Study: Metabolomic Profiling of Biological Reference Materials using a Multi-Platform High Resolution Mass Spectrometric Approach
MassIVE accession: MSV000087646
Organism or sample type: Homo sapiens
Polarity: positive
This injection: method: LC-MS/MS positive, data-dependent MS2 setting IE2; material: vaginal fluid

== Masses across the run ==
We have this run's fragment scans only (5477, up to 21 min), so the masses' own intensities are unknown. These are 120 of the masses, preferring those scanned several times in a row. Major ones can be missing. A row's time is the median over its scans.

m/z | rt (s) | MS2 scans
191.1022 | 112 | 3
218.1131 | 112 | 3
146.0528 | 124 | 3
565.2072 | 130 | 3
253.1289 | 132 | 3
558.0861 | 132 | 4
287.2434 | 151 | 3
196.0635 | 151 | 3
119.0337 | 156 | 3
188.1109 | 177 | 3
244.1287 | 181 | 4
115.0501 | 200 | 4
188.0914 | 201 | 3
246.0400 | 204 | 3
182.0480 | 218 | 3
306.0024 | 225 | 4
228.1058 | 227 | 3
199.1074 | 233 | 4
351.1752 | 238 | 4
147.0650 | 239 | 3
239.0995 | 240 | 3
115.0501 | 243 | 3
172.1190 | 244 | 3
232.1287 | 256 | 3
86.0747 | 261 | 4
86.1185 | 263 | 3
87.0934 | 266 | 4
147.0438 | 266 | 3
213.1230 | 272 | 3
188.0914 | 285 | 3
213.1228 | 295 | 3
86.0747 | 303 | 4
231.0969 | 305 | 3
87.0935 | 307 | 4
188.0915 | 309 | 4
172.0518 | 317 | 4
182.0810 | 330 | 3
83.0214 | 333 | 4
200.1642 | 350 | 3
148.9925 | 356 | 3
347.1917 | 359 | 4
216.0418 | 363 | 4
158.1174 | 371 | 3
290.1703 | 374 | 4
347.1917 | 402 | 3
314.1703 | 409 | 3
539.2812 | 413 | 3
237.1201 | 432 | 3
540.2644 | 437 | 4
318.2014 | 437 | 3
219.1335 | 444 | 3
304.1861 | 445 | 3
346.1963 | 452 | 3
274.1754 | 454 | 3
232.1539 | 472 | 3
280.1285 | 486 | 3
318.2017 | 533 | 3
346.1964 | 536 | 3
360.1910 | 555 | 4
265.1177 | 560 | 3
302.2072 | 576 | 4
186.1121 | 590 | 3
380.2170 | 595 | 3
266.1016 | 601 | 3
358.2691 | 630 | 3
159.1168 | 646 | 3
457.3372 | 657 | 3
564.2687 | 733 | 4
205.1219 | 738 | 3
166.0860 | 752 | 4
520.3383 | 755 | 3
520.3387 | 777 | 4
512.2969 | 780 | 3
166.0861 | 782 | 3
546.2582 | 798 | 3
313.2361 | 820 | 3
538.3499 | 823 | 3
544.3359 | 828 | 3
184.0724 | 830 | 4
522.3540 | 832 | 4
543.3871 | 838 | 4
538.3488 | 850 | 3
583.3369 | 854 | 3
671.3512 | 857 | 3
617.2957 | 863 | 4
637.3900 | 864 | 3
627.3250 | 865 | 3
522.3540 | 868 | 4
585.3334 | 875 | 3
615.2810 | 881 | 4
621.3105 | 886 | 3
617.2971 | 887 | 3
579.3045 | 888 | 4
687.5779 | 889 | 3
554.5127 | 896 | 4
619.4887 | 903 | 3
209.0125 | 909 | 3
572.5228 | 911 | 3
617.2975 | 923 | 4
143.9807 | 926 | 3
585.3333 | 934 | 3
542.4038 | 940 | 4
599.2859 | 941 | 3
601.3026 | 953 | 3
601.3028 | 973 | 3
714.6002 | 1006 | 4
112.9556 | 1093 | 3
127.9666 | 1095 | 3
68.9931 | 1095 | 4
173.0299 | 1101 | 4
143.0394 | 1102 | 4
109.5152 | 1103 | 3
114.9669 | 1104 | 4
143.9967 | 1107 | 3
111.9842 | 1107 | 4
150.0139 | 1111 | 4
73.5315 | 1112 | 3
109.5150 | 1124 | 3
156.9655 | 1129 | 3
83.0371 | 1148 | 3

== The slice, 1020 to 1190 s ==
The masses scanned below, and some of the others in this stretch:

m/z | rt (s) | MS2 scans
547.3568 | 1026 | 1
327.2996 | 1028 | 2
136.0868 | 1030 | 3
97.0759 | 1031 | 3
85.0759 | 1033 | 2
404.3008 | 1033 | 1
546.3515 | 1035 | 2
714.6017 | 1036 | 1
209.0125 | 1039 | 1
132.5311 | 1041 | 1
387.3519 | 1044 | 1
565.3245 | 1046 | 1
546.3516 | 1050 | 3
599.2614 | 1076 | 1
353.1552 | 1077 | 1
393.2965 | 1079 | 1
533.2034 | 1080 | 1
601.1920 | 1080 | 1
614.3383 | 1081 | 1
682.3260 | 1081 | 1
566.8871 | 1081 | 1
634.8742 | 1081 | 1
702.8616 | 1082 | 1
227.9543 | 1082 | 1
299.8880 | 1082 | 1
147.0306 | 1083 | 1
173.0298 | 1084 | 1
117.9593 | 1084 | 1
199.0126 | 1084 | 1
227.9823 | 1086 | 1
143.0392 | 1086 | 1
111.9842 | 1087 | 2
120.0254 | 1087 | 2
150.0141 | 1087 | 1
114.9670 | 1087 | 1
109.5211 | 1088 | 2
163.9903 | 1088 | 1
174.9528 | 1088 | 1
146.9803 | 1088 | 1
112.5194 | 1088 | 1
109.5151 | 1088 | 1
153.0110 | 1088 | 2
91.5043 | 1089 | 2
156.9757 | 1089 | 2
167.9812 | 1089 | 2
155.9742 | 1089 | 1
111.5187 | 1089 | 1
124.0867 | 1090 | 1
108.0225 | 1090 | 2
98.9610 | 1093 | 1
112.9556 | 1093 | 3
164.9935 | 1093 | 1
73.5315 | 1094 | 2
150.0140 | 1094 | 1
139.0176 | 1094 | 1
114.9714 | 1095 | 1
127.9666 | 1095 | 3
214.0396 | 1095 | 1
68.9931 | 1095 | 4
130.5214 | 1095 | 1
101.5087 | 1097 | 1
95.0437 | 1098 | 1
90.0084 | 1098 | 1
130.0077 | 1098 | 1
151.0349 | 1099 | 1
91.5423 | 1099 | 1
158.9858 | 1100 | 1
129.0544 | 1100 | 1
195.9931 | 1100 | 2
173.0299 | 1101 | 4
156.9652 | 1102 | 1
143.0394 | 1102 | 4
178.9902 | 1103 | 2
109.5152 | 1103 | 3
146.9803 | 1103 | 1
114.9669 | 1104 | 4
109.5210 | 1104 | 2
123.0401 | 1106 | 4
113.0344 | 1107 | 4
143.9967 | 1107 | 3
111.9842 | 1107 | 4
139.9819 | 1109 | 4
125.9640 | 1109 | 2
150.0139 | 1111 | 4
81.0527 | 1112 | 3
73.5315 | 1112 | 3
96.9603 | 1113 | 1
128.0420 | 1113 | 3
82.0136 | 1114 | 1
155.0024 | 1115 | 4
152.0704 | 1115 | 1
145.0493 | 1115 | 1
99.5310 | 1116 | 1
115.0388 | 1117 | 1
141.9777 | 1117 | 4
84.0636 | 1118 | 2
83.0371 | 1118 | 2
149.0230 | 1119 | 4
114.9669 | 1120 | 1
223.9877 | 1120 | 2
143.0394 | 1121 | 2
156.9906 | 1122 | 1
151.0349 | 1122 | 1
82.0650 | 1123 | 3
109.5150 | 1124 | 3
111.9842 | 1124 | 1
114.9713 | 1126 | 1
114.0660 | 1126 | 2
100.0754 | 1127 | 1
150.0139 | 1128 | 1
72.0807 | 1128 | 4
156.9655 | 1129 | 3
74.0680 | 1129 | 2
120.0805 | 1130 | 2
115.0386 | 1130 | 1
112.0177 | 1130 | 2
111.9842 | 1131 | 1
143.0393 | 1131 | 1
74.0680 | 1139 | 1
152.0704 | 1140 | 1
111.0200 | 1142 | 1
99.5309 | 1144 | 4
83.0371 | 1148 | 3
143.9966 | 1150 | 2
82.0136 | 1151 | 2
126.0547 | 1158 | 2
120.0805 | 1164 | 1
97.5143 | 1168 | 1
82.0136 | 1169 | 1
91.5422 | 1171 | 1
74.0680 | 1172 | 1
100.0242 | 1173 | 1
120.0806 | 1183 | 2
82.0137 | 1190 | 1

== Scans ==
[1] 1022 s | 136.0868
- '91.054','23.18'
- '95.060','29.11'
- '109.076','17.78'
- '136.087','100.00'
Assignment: The ion is C7H10N3+. Estimated probability 1.00.
Peak formulas, by exact mass: 95.060: C5H7N2+ loss of C2H3N | 109.076: C6H9N2+ loss of HCN | 136.087: C7H10N3+ precursor

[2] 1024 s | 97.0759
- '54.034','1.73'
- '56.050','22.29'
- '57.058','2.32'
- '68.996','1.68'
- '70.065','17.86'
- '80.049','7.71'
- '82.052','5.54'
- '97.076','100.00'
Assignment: The ion is C5H9N2+. Estimated probability 1.00.
Peak formulas, by exact mass: 54.034: C3H4N+ loss of C2H5N | 56.050: C3H6N+ loss of C2H3N | 70.065: C4H8N+ loss of HCN | 80.049: C5H6N+ loss of NH3 | 97.076: C5H9N2+ precursor

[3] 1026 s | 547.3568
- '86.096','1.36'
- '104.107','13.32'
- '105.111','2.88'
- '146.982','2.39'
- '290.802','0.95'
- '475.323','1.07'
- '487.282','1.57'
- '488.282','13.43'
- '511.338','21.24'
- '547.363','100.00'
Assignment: Fragments with one fitting formula: 104.107 C5H14NO+, 86.096 C5H12N+. Formula: undetermined. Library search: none.

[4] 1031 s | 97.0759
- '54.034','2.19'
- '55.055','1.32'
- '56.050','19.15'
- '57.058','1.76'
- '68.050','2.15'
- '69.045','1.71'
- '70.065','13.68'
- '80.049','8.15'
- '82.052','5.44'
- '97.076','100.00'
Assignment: The ion is C5H9N2+. Estimated probability 1.00.
Peak formulas, by exact mass: 54.034: C3H4N+ loss of C2H5N | 55.055: C4H7+ loss of CH2N2 | 56.050: C3H6N+ loss of C2H3N | 68.050: C4H6N+ loss of CH3N | 69.045: C3H5N2+ loss of C2H4 | 70.065: C4H8N+ loss of HCN | 80.049: C5H6N+ loss of NH3 | 97.076: C5H9N2+ precursor

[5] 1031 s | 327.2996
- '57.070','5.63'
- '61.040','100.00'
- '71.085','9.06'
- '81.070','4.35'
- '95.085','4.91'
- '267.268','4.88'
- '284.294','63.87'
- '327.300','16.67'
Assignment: Likely formula C19H38N2O2 ([M+H]+, ion C19H39N2O2+). Estimated probability 0.95.
Peak formulas, by exact mass: 57.070: C4H9+ | 71.085: C5H11+ | 81.070: C6H9+ | 95.085: C7H11+ | 267.268: C18H35O+ loss of CH4N2O | 284.294: C18H38NO+ loss of HNCO | 327.300: C19H39N2O2+ precursor
Structure candidates for C19H38N2O2 [M+H]+, most likely first: N-carbamoyloctadecanamide, CCCCCCCCCCCCCCCCCC(=O)NC(N)=O 0.21 | none of these 0.79

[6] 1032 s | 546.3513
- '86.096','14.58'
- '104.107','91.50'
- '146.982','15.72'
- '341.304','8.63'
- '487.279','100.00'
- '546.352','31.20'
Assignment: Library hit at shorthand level: LPC 18:0 | C26H54NO7P | [M+Na]+. The spectrum gives chain length, not branching or attachment site. Belongs to lysophosphatidylcholine.
Peak formulas, by exact mass: 86.096: C5H12N+ | 104.107: C5H14NO+ | 146.982: C2H5NaO4P+ | 341.304: C21H41O3+ | 487.279: C23H45NaO7P+ loss of C3H9N | 546.352: C26H54NNaO7P+ precursor

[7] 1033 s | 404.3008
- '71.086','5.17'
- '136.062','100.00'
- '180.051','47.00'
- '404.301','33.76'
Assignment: Fragments with one fitting formula: 136.062 C5H6N5+, 71.086 C5H11+. Formula: undetermined. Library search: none.

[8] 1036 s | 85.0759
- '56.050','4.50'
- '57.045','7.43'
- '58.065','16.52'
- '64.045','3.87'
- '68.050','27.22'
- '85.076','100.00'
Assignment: The ion is C4H9N2+. Estimated probability 1.00.
Peak formulas, by exact mass: 56.050: C3H6N+ loss of CH3N | 57.045: C2H5N2+ loss of C2H4 | 58.065: C3H8N+ loss of HCN | 68.050: C4H6N+ loss of NH3 | 85.076: C4H9N2+ precursor
Structure candidates for C4H8N2 [M+H]+, most likely first: 4-aminobutanenitrile, N#CCCCN 0.11 | 2-methylpropane-1,3-diimine, CC(C=N)C=N 0.04 | none of these 0.85

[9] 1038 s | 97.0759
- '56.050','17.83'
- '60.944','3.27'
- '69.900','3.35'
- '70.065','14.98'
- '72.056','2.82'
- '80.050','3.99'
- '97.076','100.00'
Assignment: The ion is C5H9N2+. Estimated probability 1.00.
Peak formulas, by exact mass: 56.050: C3H6N+ loss of C2H3N | 70.065: C4H8N+ loss of HCN | 80.050: C5H6N+ loss of NH3 | 97.076: C5H9N2+ precursor

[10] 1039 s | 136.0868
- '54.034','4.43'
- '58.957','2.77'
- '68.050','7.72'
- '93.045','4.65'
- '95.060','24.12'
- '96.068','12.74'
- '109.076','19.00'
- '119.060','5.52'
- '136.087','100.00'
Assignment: The ion is C7H10N3+. Estimated probability 1.00.
Peak formulas, by exact mass: 54.034: C3H4N+ loss of C4H6N2 | 68.050: C4H6N+ loss of C3H4N2 | 93.045: C5H5N2+ loss of C2H5N | 95.060: C5H7N2+ loss of C2H3N | 109.076: C6H9N2+ loss of HCN | 119.060: C7H7N2+ loss of NH3 | 136.087: C7H10N3+ precursor

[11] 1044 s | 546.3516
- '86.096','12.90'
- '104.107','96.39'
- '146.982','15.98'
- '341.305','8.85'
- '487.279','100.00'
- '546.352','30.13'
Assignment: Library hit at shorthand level: LPC 18:0 | C26H54NO7P | [M+Na]+. The spectrum gives chain length, not branching or attachment site. Belongs to lysophosphatidylcholine.
Peak formulas, by exact mass: 86.096: C5H12N+ | 104.107: C5H14NO+ | 146.982: C2H5NaO4P+ | 341.305: C21H41O3+ | 487.279: C23H45NaO7P+ loss of C3H9N | 546.352: C26H54NNaO7P+ precursor

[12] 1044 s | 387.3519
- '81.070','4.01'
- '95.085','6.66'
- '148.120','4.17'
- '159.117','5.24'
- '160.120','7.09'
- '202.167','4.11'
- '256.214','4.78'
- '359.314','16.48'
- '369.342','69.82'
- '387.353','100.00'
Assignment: Neutral losses: H2O to 369.342. Fragments with one fitting formula: 159.117 C12H15+, 95.085 C7H11+, 81.070 C6H9+. Formula: undetermined. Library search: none.

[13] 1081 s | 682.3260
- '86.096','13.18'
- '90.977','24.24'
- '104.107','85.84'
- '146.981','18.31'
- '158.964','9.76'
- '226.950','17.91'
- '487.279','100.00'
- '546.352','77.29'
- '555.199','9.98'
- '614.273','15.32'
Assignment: Fragments with one fitting formula: 104.107 C5H14NO+, 86.096 C5H12N+. Formula: undetermined. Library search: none.

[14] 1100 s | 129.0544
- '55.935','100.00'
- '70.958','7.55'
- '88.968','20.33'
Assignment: Tentative composition C6H9O3+. Some main peaks are unassigned, so the spectrum may be mixed.

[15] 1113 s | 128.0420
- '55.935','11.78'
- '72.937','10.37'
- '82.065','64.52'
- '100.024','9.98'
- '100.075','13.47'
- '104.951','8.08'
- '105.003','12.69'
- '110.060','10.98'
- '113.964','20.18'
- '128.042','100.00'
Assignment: Tentative composition C6H7O3+. What was isolated is the M+1 isotope of that ion.

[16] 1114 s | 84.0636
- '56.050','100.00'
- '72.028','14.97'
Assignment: Likely formula C4H6N2 ([M+H]+, ion C4H7N2+). What was isolated is the M+1 isotope of that ion. Estimated probability 0.75.

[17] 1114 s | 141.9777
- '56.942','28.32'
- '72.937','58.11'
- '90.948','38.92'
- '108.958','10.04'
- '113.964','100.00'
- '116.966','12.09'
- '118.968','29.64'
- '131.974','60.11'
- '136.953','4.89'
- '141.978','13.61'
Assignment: Reads as inorganic or metal-containing ion. Estimated probability 0.80.

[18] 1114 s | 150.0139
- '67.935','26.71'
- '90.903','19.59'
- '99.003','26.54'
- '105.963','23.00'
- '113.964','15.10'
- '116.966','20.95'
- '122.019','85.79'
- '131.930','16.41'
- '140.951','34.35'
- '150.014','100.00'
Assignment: Reads as inorganic or metal-containing ion. Estimated probability 0.80.

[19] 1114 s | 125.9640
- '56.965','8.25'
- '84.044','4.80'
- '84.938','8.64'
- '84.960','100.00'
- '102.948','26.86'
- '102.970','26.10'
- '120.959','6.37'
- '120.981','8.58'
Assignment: Reads as inorganic or metal-containing ion. Estimated probability 0.80.

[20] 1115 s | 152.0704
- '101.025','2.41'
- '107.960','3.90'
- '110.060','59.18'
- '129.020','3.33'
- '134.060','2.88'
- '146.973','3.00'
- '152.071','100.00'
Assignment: Likely Acetaminophen, CC(=O)Nc1ccc(O)cc1 (C8H9NO2, [M+H]+). This scan alone may not settle the call. Estimated probability 0.78.
Peak formulas, by exact mass: 110.060: C6H8NO+ loss of C2H2O | 134.060: C8H8NO+ loss of H2O | 152.071: C8H10NO2+ precursor
Structure candidates for C8H9NO2 [M+H]+, most likely first: Acetaminophen, CC(=O)Nc1ccc(O)cc1 0.78 | none of these 0.22

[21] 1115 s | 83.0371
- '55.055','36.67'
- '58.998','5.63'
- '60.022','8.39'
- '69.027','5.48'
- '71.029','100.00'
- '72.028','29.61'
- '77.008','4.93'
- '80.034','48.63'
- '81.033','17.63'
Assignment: Formula: undetermined. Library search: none.

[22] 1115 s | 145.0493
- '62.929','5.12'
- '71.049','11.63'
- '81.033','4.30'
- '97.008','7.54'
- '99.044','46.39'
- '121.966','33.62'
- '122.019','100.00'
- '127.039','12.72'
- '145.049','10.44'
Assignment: The ion is C6H9O4+. Some main peaks are unassigned, so the spectrum may be mixed.

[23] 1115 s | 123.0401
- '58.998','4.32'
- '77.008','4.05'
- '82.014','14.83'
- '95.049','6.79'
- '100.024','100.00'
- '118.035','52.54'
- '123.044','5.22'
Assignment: Probably not a sample metabolite as such: magnesium adduct ion, MgC4H7N2O+. Estimated probability 0.92.

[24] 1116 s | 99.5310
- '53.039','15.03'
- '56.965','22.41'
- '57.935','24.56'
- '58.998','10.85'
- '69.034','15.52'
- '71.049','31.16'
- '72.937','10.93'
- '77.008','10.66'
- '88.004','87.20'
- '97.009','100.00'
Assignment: Formula: undetermined. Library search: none.

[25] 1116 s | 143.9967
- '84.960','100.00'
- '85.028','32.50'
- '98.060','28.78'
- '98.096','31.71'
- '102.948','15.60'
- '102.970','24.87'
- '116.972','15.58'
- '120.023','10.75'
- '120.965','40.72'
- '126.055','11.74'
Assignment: Reads as inorganic or metal-containing ion. Estimated probability 0.80.

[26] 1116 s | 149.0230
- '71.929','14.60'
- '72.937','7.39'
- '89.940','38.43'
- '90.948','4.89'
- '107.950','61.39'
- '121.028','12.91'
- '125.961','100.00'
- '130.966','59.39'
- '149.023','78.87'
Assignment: Reads as inorganic or metal-containing ion. Estimated probability 0.80.

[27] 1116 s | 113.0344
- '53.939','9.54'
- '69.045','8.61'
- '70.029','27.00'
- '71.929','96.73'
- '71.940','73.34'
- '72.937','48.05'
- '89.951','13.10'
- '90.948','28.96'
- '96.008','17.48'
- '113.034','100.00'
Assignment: Likely formula C4H4N2O2 ([M+H]+, ion C4H5N2O2+). Some main peaks are unassigned, so the spectrum may be mixed.

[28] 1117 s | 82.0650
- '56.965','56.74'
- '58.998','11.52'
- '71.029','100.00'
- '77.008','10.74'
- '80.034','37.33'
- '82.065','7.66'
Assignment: The ion is C5H8N+. Another ion of the same compound would help confirm this. Some main peaks are unassigned, so the spectrum may be mixed.

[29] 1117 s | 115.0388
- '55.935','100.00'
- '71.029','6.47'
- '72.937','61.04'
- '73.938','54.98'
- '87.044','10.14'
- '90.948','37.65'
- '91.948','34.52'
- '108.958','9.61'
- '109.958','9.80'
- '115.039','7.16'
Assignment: The ion is C5H7O3+. Possibly formed in the source. Some main peaks are unassigned, so the spectrum may be mixed.

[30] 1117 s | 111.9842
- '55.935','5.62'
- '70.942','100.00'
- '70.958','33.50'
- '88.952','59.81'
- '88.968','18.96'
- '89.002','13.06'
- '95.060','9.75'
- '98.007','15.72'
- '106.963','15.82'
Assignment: Reads as inorganic or metal-containing ion. Estimated probability 0.80.

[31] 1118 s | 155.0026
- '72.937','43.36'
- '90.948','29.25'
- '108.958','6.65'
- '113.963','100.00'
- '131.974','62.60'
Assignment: Reads as inorganic or metal-containing ion. Estimated probability 0.80.

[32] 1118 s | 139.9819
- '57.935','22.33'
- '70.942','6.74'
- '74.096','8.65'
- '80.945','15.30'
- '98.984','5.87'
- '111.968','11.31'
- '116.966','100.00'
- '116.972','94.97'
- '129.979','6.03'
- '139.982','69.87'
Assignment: Reads as inorganic or metal-containing ion. Estimated probability 0.80.

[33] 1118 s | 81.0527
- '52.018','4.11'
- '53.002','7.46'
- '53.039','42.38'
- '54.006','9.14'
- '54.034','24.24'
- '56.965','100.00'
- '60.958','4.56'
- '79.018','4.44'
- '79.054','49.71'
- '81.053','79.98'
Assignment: Formula: undetermined. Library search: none.

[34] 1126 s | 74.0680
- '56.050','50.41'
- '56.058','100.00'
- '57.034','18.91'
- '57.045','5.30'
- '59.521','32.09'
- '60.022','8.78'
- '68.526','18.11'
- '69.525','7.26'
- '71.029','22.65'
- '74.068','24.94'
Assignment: The ion is C4H9O+. What was isolated is the M+1 isotope of that ion.

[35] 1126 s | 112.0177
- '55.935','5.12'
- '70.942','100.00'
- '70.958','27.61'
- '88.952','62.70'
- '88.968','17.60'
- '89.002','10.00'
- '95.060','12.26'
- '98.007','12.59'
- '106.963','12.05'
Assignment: Reads as inorganic or metal-containing ion. This scan alone may not settle the call. Estimated probability 0.78.

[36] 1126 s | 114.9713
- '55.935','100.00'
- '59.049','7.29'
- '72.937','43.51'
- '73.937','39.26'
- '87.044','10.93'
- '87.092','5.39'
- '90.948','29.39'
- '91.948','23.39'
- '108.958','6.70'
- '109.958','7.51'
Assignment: Reads as inorganic or metal-containing ion. Estimated probability 0.80.

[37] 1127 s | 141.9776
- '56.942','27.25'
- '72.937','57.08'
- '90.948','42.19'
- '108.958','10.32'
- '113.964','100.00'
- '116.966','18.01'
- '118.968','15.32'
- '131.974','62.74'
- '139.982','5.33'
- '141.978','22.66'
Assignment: Reads as inorganic or metal-containing ion. Estimated probability 0.80.

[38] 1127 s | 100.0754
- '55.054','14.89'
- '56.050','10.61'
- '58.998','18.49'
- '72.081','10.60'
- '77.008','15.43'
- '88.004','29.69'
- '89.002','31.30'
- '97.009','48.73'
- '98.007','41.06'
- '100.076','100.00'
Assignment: The ion is C5H10NO+.

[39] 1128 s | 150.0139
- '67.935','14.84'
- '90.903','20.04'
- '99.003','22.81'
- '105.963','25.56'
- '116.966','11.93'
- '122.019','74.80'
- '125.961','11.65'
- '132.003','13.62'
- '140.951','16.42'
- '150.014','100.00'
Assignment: Reads as inorganic or metal-containing ion. This scan alone may not settle the call. Estimated probability 0.78.

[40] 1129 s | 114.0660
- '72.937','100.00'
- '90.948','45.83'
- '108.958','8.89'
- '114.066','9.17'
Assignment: Tentative composition C4H8N3O+. The call may need more than this one scan. Some main peaks are unassigned, so the spectrum may be mixed.

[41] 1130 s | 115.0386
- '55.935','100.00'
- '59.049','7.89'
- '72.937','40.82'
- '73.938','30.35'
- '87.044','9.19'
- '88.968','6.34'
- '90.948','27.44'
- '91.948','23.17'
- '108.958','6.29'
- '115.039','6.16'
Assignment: The ion is C5H7O3+. Possibly formed in the source. Some main peaks are unassigned, so the spectrum may be mixed.

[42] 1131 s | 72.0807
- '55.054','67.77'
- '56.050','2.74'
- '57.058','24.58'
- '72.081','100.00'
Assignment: Likely formula C4H9N ([M+H]+, ion C4H10N+). Estimated probability 0.92.
Peak formulas, by exact mass: 55.054: C4H7+ loss of NH3 | 56.050: C3H6N+ loss of CH4 | 72.081: C4H10N+ precursor
Structure candidates, most likely first: Pyrrolidine, C1CCNC1 as [M+H]+ 0.25 | 1-amino-2-methylpropan-2-ol, CC(C)(O)CN as [M+H-H2O]+ 0.05 | none of these 0.70

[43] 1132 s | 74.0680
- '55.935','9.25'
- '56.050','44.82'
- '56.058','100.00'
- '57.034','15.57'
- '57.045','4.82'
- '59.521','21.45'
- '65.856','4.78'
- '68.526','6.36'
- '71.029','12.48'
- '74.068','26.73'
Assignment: The ion is C4H9O+. What was isolated is the M+1 isotope of that ion.

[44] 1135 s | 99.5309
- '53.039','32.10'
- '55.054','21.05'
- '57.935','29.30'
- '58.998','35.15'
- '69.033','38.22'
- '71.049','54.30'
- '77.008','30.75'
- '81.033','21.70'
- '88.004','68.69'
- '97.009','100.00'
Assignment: Formula: undetermined. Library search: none.

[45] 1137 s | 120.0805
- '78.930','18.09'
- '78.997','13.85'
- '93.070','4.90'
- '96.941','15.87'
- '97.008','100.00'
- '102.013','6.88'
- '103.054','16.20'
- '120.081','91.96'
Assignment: Tentative composition C8H10N+. The call may need more than this one scan.

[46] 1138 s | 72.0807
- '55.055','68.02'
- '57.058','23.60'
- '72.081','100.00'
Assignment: Likely formula C4H9N ([M+H]+, ion C4H10N+). Estimated probability 0.92.
Peak formulas, by exact mass: 55.055: C4H7+ loss of NH3 | 72.081: C4H10N+ precursor
Structure candidates, most likely first: Pyrrolidine, C1CCNC1 as [M+H]+ 0.12 | 1-amino-2-methylpropan-2-ol, CC(C)(O)CN as [M+H-H2O]+ 0.05 | none of these 0.83

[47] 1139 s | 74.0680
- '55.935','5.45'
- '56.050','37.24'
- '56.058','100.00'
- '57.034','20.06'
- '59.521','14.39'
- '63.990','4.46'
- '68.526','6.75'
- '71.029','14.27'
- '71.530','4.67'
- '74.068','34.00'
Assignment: The ion is C4H9O+. What was isolated is the M+1 isotope of that ion.

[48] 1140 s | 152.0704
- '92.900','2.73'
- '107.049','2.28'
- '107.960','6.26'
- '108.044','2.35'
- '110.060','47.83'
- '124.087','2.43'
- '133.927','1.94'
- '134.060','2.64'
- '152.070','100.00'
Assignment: [M+H]+ of C8H9NO2; probably Acetaminophen, CC(=O)Nc1ccc(O)cc1 or a near isomer. Estimated probability 0.71.
Peak formulas, by exact mass: 107.049: C7H7O+ loss of CH3NO | 108.044: C6H6NO+ loss of C2H4O | 110.060: C6H8NO+ loss of C2H2O | 134.060: C8H8NO+ loss of H2O | 152.070: C8H10NO2+ precursor
Structure candidates for C8H9NO2 [M+H]+, most likely first: Acetaminophen, CC(=O)Nc1ccc(O)cc1 0.44 | none of these 0.56

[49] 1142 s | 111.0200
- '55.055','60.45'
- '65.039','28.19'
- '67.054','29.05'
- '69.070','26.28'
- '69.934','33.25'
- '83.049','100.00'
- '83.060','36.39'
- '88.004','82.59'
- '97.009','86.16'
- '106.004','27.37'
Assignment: Tentative composition C4H8KO+. Another ion of the same compound would help confirm this.

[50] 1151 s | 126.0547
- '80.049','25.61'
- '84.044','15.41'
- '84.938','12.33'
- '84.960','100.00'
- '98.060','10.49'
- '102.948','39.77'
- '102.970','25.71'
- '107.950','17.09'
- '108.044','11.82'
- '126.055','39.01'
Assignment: The ion is C6H8NO2+. Some main peaks are unassigned, so the spectrum may be mixed.

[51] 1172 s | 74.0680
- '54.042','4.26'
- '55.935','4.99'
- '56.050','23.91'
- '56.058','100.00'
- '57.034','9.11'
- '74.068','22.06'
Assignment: The ion is C4H9O+. What was isolated is the M+1 isotope of that ion.

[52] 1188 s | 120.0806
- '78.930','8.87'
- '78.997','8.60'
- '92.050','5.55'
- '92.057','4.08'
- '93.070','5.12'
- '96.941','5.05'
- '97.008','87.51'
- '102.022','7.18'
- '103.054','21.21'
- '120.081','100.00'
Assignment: The ion is C8H10N+.

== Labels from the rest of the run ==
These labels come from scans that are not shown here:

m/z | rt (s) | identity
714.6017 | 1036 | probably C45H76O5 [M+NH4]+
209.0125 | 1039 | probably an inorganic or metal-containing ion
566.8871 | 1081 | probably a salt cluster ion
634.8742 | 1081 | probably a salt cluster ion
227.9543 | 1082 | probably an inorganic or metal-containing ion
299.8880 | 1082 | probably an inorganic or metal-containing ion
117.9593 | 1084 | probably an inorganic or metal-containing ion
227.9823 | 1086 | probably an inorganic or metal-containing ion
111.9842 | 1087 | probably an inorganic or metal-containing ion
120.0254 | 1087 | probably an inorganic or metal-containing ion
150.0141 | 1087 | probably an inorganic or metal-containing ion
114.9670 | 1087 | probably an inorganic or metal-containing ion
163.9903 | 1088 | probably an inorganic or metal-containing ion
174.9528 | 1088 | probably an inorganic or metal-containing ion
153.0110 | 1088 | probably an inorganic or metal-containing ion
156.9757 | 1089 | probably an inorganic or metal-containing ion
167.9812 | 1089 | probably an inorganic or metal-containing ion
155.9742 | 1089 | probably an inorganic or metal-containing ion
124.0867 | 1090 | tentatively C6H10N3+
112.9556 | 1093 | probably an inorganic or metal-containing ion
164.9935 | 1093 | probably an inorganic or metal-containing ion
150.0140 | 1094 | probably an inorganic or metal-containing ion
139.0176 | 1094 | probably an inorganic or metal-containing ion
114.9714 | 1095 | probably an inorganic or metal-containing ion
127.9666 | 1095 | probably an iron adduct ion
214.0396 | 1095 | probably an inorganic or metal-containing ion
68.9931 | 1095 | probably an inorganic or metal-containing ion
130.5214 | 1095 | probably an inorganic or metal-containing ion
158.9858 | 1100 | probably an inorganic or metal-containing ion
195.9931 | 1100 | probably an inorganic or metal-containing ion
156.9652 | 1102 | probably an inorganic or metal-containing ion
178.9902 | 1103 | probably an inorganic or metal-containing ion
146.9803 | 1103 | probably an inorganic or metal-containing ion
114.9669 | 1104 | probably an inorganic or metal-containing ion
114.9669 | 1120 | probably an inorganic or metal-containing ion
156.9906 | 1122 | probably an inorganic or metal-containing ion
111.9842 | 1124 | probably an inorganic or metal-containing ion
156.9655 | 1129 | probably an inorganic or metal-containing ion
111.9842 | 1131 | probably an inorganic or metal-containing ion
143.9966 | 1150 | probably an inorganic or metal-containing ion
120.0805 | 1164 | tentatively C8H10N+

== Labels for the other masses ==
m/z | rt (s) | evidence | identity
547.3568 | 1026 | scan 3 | unassigned
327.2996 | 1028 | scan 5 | probably C19H38N2O2 [M+H]+
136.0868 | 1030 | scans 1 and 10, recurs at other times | C7H10N3+ (perhaps background, or a peak's tail)
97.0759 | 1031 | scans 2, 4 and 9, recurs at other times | C5H9N2+ (perhaps background, or a peak's tail)
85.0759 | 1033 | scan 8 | C4H9N2+
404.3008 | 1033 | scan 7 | unassigned
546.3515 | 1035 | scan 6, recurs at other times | putatively LPC 18:0, C26H54NO7P [M+Na]+ (perhaps background, or a peak's tail)
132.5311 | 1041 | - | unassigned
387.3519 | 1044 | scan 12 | unassigned
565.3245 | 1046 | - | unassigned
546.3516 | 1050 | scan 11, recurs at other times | putatively LPC 18:0, C26H54NO7P [M+Na]+ (perhaps background, or a peak's tail)
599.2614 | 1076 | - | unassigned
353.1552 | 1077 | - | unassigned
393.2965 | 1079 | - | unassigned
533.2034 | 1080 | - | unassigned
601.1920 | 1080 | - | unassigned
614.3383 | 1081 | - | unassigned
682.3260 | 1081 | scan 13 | unassigned
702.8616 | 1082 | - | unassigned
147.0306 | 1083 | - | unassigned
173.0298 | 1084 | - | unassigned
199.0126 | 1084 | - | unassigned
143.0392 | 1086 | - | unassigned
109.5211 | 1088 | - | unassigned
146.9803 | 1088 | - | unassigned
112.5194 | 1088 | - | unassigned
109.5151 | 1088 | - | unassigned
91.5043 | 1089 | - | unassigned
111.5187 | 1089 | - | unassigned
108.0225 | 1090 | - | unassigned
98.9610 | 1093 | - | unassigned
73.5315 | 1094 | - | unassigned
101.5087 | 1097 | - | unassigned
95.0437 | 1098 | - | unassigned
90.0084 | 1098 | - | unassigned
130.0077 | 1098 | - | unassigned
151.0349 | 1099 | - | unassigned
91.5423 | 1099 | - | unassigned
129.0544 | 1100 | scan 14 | tentatively C6H9O3+ (the spectrum may be mixed)
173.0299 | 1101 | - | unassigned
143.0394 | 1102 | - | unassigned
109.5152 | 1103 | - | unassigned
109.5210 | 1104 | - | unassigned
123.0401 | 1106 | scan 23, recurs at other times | probably a magnesium adduct ion (perhaps background, or a peak's tail)
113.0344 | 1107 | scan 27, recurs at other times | probably C4H4N2O2 [M+H]+ (the spectrum may be mixed) (perhaps background, or a peak's tail)
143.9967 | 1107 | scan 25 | probably an inorganic or metal-containing ion
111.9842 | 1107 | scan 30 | probably an inorganic or metal-containing ion
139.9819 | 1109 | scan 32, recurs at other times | probably an inorganic or metal-containing ion (perhaps background, or a peak's tail)
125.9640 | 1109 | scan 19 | probably an inorganic or metal-containing ion
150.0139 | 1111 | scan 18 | probably an inorganic or metal-containing ion
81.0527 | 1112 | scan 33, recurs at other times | unassigned (perhaps background, or a peak's tail)
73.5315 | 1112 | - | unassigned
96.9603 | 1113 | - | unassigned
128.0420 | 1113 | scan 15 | perhaps an isotope peak of C6H7O3+
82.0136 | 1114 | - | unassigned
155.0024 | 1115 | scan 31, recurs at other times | probably an inorganic or metal-containing ion (perhaps background, or a peak's tail)
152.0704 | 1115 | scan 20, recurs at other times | likely Acetaminophen, C8H9NO2 [M+H]+ (perhaps background, or a peak's tail)
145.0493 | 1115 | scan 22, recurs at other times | probably C6H9O4+ (the spectrum may be mixed) (perhaps background, or a peak's tail)
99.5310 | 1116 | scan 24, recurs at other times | unassigned (perhaps background, or a peak's tail)
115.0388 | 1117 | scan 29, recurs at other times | probably C5H7O3+ (the spectrum may be mixed) (perhaps background, or a peak's tail)
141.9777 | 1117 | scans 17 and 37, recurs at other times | probably an inorganic or metal-containing ion (perhaps background, or a peak's tail)
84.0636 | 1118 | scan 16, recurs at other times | perhaps an isotope peak of C4H7N2+ (perhaps background, or a peak's tail)
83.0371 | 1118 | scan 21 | unassigned
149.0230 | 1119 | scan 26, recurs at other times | probably an inorganic or metal-containing ion (perhaps background, or a peak's tail)
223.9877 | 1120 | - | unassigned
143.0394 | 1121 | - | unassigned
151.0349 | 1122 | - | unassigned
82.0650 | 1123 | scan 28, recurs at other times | probably C5H8N+ (the spectrum may be mixed) (perhaps background, or a peak's tail)
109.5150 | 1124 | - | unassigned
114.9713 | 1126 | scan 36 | probably an inorganic or metal-containing ion
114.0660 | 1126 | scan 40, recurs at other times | tentatively C4H8N3O+ (the spectrum may be mixed) (perhaps background, or a peak's tail)
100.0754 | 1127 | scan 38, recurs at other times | probably C5H10NO+ (perhaps background, or a peak's tail)
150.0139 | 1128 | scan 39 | probably an inorganic or metal-containing ion
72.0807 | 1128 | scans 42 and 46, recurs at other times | probably C4H9N [M+H]+ (perhaps background, or a peak's tail)
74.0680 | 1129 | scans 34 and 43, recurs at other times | perhaps an isotope peak of C4H9O+ (perhaps background, or a peak's tail)
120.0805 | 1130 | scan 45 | tentatively C8H10N+
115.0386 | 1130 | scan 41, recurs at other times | probably C5H7O3+ (the spectrum may be mixed) (perhaps background, or a peak's tail)
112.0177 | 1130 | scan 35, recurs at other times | probably an inorganic or metal-containing ion (perhaps background, or a peak's tail)
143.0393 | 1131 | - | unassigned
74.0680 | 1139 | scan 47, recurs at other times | perhaps an isotope peak of C4H9O+ (perhaps background, or a peak's tail)
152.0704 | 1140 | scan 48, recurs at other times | likely Acetaminophen or an isomer, C8H9NO2 [M+H]+ (perhaps background, or a peak's tail)
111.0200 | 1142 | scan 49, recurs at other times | tentatively C4H8KO+ (perhaps background, or a peak's tail)
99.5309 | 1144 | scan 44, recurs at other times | unassigned (perhaps background, or a peak's tail)
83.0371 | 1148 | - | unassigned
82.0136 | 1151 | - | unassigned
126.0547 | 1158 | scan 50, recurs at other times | probably C6H8NO2+ (the spectrum may be mixed) (perhaps background, or a peak's tail)
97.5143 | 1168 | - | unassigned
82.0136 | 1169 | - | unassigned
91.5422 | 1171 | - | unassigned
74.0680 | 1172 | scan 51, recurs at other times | perhaps an isotope peak of C4H9O+ (perhaps background, or a peak's tail)
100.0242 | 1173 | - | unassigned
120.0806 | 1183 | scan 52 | probably C8H10N+
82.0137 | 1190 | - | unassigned